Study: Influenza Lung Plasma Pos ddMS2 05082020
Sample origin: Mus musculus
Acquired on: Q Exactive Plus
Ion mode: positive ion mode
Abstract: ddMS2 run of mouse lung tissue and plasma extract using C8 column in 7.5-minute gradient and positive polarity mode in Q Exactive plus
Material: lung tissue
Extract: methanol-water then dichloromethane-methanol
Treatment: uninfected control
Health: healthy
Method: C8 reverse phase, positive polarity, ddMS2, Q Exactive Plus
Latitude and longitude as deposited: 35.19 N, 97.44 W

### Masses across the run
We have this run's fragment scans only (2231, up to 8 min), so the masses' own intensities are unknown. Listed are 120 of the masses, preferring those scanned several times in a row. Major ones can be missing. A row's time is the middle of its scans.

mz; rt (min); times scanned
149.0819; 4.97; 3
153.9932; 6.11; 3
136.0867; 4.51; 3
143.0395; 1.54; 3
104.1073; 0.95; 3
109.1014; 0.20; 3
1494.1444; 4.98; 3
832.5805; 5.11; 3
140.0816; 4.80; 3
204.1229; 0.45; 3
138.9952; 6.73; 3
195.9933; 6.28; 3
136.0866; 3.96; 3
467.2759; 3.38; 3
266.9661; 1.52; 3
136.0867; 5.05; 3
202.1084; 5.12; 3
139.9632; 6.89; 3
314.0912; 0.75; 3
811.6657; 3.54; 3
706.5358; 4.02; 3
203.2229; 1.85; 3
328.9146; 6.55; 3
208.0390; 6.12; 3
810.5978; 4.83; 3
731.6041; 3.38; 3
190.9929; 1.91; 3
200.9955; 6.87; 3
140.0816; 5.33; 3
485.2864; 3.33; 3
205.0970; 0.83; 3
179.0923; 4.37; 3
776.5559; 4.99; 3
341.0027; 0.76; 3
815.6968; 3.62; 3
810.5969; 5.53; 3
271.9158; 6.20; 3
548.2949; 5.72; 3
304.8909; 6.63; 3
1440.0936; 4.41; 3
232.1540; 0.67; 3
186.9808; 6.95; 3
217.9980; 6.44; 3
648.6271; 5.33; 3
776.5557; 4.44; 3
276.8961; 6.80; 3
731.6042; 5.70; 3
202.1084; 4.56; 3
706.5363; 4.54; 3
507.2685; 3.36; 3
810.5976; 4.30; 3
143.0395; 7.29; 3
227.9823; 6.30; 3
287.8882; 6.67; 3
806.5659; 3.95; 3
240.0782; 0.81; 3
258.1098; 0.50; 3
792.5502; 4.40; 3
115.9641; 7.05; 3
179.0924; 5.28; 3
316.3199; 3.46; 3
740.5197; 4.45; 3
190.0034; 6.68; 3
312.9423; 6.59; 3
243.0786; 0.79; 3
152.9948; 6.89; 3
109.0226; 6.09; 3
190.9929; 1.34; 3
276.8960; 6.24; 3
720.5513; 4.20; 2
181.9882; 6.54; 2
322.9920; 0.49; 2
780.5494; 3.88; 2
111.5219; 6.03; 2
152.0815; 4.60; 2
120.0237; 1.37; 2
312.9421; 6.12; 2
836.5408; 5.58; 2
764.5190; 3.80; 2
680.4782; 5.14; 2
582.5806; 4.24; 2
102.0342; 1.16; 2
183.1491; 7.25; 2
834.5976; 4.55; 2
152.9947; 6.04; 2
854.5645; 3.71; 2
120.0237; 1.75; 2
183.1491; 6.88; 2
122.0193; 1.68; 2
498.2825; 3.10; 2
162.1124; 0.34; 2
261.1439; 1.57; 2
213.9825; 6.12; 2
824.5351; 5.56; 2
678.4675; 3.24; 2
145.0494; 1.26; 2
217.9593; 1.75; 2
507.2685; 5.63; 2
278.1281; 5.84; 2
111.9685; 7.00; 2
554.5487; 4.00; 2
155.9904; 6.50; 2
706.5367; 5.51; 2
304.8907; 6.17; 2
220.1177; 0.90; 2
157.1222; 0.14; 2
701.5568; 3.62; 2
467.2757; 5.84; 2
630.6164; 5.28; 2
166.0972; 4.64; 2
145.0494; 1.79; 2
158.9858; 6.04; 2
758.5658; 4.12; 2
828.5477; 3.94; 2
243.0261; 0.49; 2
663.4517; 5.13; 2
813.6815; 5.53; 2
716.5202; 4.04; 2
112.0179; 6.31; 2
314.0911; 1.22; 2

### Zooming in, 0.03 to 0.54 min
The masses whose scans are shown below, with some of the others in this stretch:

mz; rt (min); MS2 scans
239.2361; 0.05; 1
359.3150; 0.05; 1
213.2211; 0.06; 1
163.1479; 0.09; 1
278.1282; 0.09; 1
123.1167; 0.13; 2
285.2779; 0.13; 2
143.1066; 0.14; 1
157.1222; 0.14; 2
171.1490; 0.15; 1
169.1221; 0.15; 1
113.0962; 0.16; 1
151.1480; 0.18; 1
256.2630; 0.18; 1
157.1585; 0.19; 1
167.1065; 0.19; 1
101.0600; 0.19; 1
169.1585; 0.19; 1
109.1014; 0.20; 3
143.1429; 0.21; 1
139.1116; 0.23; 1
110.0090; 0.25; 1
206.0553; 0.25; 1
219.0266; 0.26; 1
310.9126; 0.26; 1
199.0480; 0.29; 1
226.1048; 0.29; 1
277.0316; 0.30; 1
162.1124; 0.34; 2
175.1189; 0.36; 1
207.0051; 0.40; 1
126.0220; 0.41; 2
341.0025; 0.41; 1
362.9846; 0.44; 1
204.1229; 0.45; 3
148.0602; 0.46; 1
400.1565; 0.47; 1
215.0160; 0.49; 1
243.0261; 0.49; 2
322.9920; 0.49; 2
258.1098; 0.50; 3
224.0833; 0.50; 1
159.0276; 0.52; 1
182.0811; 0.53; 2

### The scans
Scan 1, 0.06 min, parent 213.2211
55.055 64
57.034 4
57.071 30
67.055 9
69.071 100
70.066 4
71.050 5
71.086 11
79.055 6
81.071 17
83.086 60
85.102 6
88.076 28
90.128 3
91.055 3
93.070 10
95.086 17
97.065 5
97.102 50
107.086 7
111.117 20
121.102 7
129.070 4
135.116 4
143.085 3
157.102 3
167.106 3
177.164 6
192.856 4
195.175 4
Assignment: Ion C14H29O+, likely [M+H]+ of C14H28O; structure open. Likely class: Fatty Acyls.
Peak assignments: 111.117 C8H15+ (loss of C6H14O); 97.102 C7H13+ (loss of C7H16O); 95.086 C7H11+; 85.102 C6H13+ (loss of C8H16O); 83.086 C6H11+ (loss of C8H18O); 81.071 C6H9+; 71.086 C5H11+ (loss of C9H18O); 71.050 C4H7O+ (loss of C10H22); 69.071 C5H9+ (loss of C9H20O); 67.055 C5H7+; 57.071 C4H9+ (loss of C10H20O); 55.055 C4H7+ (loss of C10H22O)

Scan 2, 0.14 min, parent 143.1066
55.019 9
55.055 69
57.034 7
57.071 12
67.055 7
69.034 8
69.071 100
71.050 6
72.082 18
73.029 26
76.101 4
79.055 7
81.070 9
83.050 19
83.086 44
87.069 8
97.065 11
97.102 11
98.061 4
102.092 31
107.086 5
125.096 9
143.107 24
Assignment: Ion C8H15O2+, likely [M+H]+ of C8H14O2; structure open. Likely class: Lactones.
Possible structures for C8H14O2 [M+H]+ (probability): gamma-Octanolactone, CCCCC1CCC(=O)O1 21%; CCCC1CCCC(=O)O1 15%; 5-butan-2-yloxolan-2-one, CCC(C)C1CCC(=O)O1 3%; other 61%
Peak assignments: 143.107 C8H15O2+ (precursor); 125.096 C8H13O+ (loss of H2O); 107.086 C8H11+ (loss of 2 H2O); 97.102 C7H13+ (loss of CH2O2); 97.065 C6H9O+ (loss of C2H6O); 83.086 C6H11+ (loss of C2H4O2); 83.050 C5H7O+ (loss of C3H8O); 81.070 C6H9+ (loss of C2H6O2); 79.055 C6H7+; 73.029 C3H5O2+ (loss of C5H10); 71.050 C4H7O+ (loss of C4H8O); 69.071 C5H9+ (loss of C3H6O2); 69.034 C4H5O+ (loss of C4H10O); 67.055 C5H7+ (loss of C3H8O2); 57.071 C4H9+ (loss of C4H6O2); 57.034 C3H5O+ (loss of C5H10O); 55.055 C4H7+ (loss of C4H8O2); 55.019 C3H3O+ (loss of C5H12O)

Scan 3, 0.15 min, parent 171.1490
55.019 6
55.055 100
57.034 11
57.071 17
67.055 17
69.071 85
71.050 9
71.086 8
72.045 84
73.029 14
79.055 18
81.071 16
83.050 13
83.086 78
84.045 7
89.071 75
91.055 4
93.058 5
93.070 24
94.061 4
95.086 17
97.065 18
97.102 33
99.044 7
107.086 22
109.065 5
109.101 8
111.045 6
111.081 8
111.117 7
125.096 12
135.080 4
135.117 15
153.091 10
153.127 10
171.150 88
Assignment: Ion C9H19N2O+, likely [M+H]+ of C9H18N2O; structure open.
Peak assignments: 171.150 C9H19N2O+ (precursor); 125.096 C8H13O+ (loss of CH6N2); 111.117 C8H15+ (loss of CH4N2O); 111.081 C7H11O+ (loss of C2H8N2); 109.101 C8H13+ (loss of CH6N2O); 107.086 C8H11+; 97.102 C7H13+ (loss of C2H6N2O); 97.065 C6H9O+ (loss of C3H10N2); 95.086 C7H11+ (loss of C2H8N2O); 93.070 C7H9+; 91.055 C7H7+; 89.071 C3H9N2O+ (loss of C6H10); 84.045 C4H6NO+ (loss of C5H13N); 83.086 C6H11+ (loss of C3H8N2O); 83.050 C5H7O+ (loss of C4H12N2); 81.071 C6H9+ (loss of C3H10N2O); 79.055 C6H7+; 72.045 C3H6NO+ (loss of C6H13N); 71.086 C5H11+ (loss of C4H8N2O); 71.050 C4H7O+ (loss of C5H12N2); 69.071 C5H9+ (loss of C4H10N2O); 67.055 C5H7+ (loss of C4H12N2O); 57.071 C4H9+ (loss of C5H10N2O); 57.034 C3H5O+ (loss of C6H14N2); 55.055 C4H7+ (loss of C5H12N2O); 55.019 C3H3O+ (loss of C6H16N2)

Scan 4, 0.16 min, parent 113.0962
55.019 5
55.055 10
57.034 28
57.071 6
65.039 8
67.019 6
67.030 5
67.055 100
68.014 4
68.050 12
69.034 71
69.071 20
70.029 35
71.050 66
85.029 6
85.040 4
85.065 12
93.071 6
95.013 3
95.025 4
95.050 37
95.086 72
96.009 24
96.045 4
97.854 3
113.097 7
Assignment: Ion C7H13O+, likely [M+H]+ of C7H12O; structure open. Likely class: Organooxygen compounds.
Possible structures for C7H12O [M+H]+ (probability): 4-Heptenal, CCC=CCCC=O 26%; 2-methylcyclohexanone, CC1CCCCC1=O 7%; 1-Hepten-3-one, C=CC(=O)CCCC 5%; 1,6-Heptadien-4-ol, C=CCC(O)CC=C 3%; other 59%
Peak assignments: 113.097 C7H13O+ (precursor); 95.086 C7H11+ (loss of H2O); 85.065 C5H9O+ (loss of C2H4); 71.050 C4H7O+ (loss of C3H6); 69.071 C5H9+ (loss of C2H4O); 69.034 C4H5O+ (loss of C3H8); 67.055 C5H7+ (loss of C2H6O); 65.039 C5H5+; 57.071 C4H9+ (loss of C3H4O); 57.034 C3H5O+ (loss of C4H8); 55.055 C4H7+ (loss of C3H6O); 55.019 C3H3O+ (loss of C4H10)

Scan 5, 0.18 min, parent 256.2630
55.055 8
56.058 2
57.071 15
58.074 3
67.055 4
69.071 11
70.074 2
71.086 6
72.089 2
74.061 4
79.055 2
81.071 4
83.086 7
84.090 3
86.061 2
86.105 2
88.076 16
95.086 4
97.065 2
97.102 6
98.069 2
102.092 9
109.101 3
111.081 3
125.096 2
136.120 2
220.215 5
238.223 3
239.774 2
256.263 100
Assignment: [M+H]+ of C16H33NO; a weak lead is Palmitamide, CCCCCCCCCCCCCCCC(N)=O or something close to it.
Peak assignments: 256.263 C16H34NO+ (precursor); 125.096 C8H13O+; 111.081 C7H11O+; 109.101 C8H13+; 102.092 C5H12NO+ (loss of C11H22); 97.102 C7H13+ (loss of C9H21NO); 97.065 C6H9O+; 95.086 C7H11+; 88.076 C4H10NO+ (loss of C12H24); 86.061 C4H8NO+ (loss of C12H26); 83.086 C6H11+ (loss of C10H23NO); 81.071 C6H9+; 79.055 C6H7+; 74.061 C3H8NO+ (loss of C13H26); 71.086 C5H11+ (loss of C11H23NO); 69.071 C5H9+ (loss of C11H25NO); 67.055 C5H7+; 57.071 C4H9+ (loss of C12H25NO); 55.055 C4H7+

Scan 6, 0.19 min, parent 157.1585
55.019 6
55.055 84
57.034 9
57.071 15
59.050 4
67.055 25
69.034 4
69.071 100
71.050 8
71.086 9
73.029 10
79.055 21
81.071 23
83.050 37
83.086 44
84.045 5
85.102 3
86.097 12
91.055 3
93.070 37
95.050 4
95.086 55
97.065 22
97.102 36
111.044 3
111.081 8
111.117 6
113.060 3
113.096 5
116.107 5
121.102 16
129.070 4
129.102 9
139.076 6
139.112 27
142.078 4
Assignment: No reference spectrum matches. No confident formula. Small ions: 113.096 C7H13O+, 111.117 C8H15+, 97.102 C7H13+, 86.097 C5H12N+, 83.086 C6H11+, 71.086 C5H11+, 71.050 C4H7O+, 69.071 C5H9+, 57.071 C4H9+, 57.034 C3H5O+, 55.055 C4H7+.

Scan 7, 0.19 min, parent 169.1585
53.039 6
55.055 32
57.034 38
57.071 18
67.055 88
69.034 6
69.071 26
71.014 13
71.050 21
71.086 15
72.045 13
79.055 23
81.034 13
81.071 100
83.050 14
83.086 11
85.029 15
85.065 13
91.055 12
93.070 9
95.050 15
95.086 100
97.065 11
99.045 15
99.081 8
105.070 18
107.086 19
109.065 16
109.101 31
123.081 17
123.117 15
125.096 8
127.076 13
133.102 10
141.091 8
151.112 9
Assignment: Ion C11H21O+, likely [M+H]+ of C11H20O; structure open.
Possible structures for C11H20O [M+H]+ (probability): 2-undecenal, CCCCCCCCC=CC=O 29%; other 71%
Peak assignments: 125.096 C8H13O+ (loss of C3H8); 123.117 C9H15+ (loss of C2H6O); 109.101 C8H13+ (loss of C3H8O); 107.086 C8H11+; 99.081 C6H11O+ (loss of C5H10); 97.065 C6H9O+ (loss of C5H12); 95.086 C7H11+ (loss of C4H10O); 85.065 C5H9O+ (loss of C6H12); 83.086 C6H11+ (loss of C5H10O); 83.050 C5H7O+ (loss of C6H14); 81.071 C6H9+ (loss of C5H12O); 79.055 C6H7+; 71.086 C5H11+ (loss of C6H10O); 71.050 C4H7O+ (loss of C7H14); 69.071 C5H9+ (loss of C6H12O); 69.034 C4H5O+ (loss of C7H16); 67.055 C5H7+ (loss of C6H14O); 57.071 C4H9+ (loss of C7H12O); 57.034 C3H5O+ (loss of C8H16); 55.055 C4H7+ (loss of C7H14O); 53.039 C4H5+ (loss of C7H16O)

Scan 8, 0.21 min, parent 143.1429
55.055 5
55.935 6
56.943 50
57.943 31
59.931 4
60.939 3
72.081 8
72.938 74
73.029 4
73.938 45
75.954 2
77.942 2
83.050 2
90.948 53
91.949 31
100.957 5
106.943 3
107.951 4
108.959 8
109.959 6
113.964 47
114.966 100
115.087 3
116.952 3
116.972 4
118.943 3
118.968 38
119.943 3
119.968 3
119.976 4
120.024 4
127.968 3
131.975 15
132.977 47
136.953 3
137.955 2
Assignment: Reads as inorganic or metal-containing ion.

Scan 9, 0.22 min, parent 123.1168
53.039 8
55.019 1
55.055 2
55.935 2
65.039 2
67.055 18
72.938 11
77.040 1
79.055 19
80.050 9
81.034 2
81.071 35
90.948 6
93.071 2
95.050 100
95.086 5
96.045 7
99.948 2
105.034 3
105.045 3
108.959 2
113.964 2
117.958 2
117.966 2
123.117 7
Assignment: Best ion formula, uncertain: C9H15+.

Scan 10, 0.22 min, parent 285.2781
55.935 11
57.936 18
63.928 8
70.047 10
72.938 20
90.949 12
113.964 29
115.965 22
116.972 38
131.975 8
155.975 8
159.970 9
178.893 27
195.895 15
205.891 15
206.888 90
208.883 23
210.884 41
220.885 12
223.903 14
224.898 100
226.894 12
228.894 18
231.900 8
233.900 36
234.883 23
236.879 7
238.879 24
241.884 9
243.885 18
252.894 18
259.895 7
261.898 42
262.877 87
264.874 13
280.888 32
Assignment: Reads as inorganic or metal-containing ion.

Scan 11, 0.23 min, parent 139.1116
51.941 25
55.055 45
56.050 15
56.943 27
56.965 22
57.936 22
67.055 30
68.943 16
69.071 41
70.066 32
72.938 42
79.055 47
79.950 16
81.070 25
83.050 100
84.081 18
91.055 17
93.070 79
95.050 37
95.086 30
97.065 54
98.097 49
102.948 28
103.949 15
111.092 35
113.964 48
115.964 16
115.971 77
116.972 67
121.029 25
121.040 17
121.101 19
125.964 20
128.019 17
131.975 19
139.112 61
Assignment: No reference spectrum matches. No confident formula. Losses from the precursor: H2O to 121.101, C3H6 to 97.065, C2H6O to 93.070, C4H8 to 83.050. Small ions: 121.101 C9H13+, 111.092 C6H11N2+, 98.097 C6H12N+, 97.065 C6H9O+, 95.086 C7H11+, 95.050 C6H7O+, 93.070 C7H9+, 84.081 C5H10N+, 83.050 C5H7O+, 81.070 C6H9+, 79.055 C6H7+, 70.066 C4H8N+, 69.071 C5H9+, 67.055 C5H7+, 55.055 C4H7+. Often a marker: 84.081 (lysine or pipecolate immonium), 70.066 (proline immonium); isomers are possible.

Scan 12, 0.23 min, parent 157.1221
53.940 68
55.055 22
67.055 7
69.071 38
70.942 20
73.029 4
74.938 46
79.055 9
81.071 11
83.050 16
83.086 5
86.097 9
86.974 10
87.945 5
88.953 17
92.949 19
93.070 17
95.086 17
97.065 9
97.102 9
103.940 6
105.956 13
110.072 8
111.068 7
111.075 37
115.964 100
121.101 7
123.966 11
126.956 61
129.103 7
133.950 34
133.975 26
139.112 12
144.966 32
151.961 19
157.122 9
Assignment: Best ion formula, uncertain: C9H17O2+. Some main peaks are unassigned, so the spectrum may be mixed.

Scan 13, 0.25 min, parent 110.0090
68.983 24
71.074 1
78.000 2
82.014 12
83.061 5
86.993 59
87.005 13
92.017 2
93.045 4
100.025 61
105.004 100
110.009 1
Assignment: Probably not a sample metabolite as such: magnesium adduct ion, MgC3H4NO2+.

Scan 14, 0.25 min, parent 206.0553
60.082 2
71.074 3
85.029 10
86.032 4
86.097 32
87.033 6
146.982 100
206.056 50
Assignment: [M+Na]+ of C5H14NO4P, probably Phosphocholine, C[N+](C)(C)CCOP(=O)([O-])O. Likely class: Organic phosphoric acids and derivatives.
Possible structures for C5H14NO4P [M+Na]+ (probability): Phosphocholine, C[N+](C)(C)CCOP(=O)([O-])O 90%; other 10%
Peak assignments: 206.056 C5H14NNaO4P+ (precursor); 146.982 C2H5NaO4P+ (loss of C3H9N); 86.097 C5H12N+ (loss of H2NaO4P)

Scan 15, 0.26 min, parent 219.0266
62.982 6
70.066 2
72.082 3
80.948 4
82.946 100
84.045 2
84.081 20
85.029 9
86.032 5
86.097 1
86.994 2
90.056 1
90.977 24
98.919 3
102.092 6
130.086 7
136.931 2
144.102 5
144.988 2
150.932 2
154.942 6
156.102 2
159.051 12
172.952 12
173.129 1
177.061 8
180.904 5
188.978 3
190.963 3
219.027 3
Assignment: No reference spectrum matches. No confident formula. Small ions: 85.029 C4H5O2+.

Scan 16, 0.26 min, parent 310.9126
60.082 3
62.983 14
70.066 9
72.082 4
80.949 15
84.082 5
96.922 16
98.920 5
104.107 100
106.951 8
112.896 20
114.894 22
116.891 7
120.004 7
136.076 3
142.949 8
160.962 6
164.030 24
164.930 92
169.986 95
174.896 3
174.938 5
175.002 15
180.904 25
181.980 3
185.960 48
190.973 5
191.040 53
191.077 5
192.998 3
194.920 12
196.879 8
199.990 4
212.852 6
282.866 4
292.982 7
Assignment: Reads as inorganic or metal-containing ion.

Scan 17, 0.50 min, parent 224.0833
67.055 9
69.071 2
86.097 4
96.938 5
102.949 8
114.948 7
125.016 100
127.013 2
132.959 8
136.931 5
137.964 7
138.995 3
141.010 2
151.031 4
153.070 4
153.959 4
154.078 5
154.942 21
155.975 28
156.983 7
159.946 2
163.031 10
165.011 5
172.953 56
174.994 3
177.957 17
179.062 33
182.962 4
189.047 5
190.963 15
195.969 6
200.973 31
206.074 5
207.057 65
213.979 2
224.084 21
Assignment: Ion formula C12H15ClNO+; adduct and structure open. Likely class: Benzene and substituted derivatives. A better scan would help confirm this.
Peak assignments: 224.084 C12H15ClNO+ (precursor); 207.057 C12H12ClO+ (loss of NH3); 206.074 C12H13ClN+ (loss of H2O); 189.047 C12H10Cl+ (loss of H2O + NH3); 179.062 C11H12Cl+ (loss of CH3NO); 165.011 C9H6ClO+ (loss of C3H9N); 163.031 C10H8Cl+ (loss of C2H7NO); 151.031 C9H8Cl+ (loss of C3H7NO); 125.016 C7H6Cl+ (loss of C5H9NO); 86.097 C5H12N+ (loss of C7H3ClO); 67.055 C5H7+ (loss of C7H8ClNO)

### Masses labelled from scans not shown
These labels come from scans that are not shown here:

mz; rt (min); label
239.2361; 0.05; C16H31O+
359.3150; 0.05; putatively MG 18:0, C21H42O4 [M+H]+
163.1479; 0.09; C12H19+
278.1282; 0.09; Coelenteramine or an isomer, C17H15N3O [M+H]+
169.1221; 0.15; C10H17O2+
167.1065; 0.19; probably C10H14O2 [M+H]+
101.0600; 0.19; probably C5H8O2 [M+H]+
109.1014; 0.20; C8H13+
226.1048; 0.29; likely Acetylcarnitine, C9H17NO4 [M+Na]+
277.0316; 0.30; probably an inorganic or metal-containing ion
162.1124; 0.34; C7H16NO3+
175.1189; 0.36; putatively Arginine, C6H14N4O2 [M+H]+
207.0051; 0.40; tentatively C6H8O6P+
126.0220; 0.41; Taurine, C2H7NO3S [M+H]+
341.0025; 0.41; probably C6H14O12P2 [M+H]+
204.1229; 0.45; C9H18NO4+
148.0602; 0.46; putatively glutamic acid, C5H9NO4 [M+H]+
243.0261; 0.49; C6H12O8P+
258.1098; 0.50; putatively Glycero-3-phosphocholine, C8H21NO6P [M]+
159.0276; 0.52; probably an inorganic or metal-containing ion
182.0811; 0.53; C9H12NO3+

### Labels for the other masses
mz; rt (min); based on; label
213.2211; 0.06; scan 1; probably C14H28O [M+H]+
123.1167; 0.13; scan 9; tentatively C9H15+
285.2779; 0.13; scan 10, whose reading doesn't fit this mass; unknown
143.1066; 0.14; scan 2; probably C8H14O2 [M+H]+
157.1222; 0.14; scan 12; tentatively C9H17O2+ (the spectrum may be mixed)
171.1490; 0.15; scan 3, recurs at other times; probably C9H18N2O [M+H]+ (perhaps background, or a peak's tail)
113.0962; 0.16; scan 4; probably C7H12O [M+H]+
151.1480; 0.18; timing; probably [M+H-H2O]+ of the molecule that gives 169.1585 (C11H20O)
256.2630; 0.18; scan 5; tentatively Palmitamide or an isomer, C16H33NO [M+H]+, usually a lab contaminant
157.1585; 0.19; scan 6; unknown
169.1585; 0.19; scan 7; probably C11H20O [M+H]+
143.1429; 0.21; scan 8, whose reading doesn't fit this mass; unknown
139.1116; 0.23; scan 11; unknown
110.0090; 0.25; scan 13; probably a magnesium adduct ion
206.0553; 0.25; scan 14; likely Phosphocholine, C5H14NO4P [M+Na]+
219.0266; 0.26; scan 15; unknown
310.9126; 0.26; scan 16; probably an inorganic or metal-containing ion
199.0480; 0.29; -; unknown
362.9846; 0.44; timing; probably [M+Na]+ of the molecule that gives 341.0025 (C6H14O12P2)
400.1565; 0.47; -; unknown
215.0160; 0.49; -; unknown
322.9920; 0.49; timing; probably [M+H-H2O]+ of the molecule that gives 341.0025 (C6H14O12P2)
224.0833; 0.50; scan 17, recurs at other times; probably C12H15ClNO+ (perhaps background, or a peak's tail)

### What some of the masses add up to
- At 0.19 min, 2 masses probably come from one molecule, C11H20O: 169.1585 [M+H]+ and 151.1480 [M+H-H2O]+.
- At 0.41 min, 3 masses probably come from one molecule, C6H14O12P2: 341.0025 [M+H]+, 362.9846 [M+Na]+ and 322.9920 [M+H-H2O]+.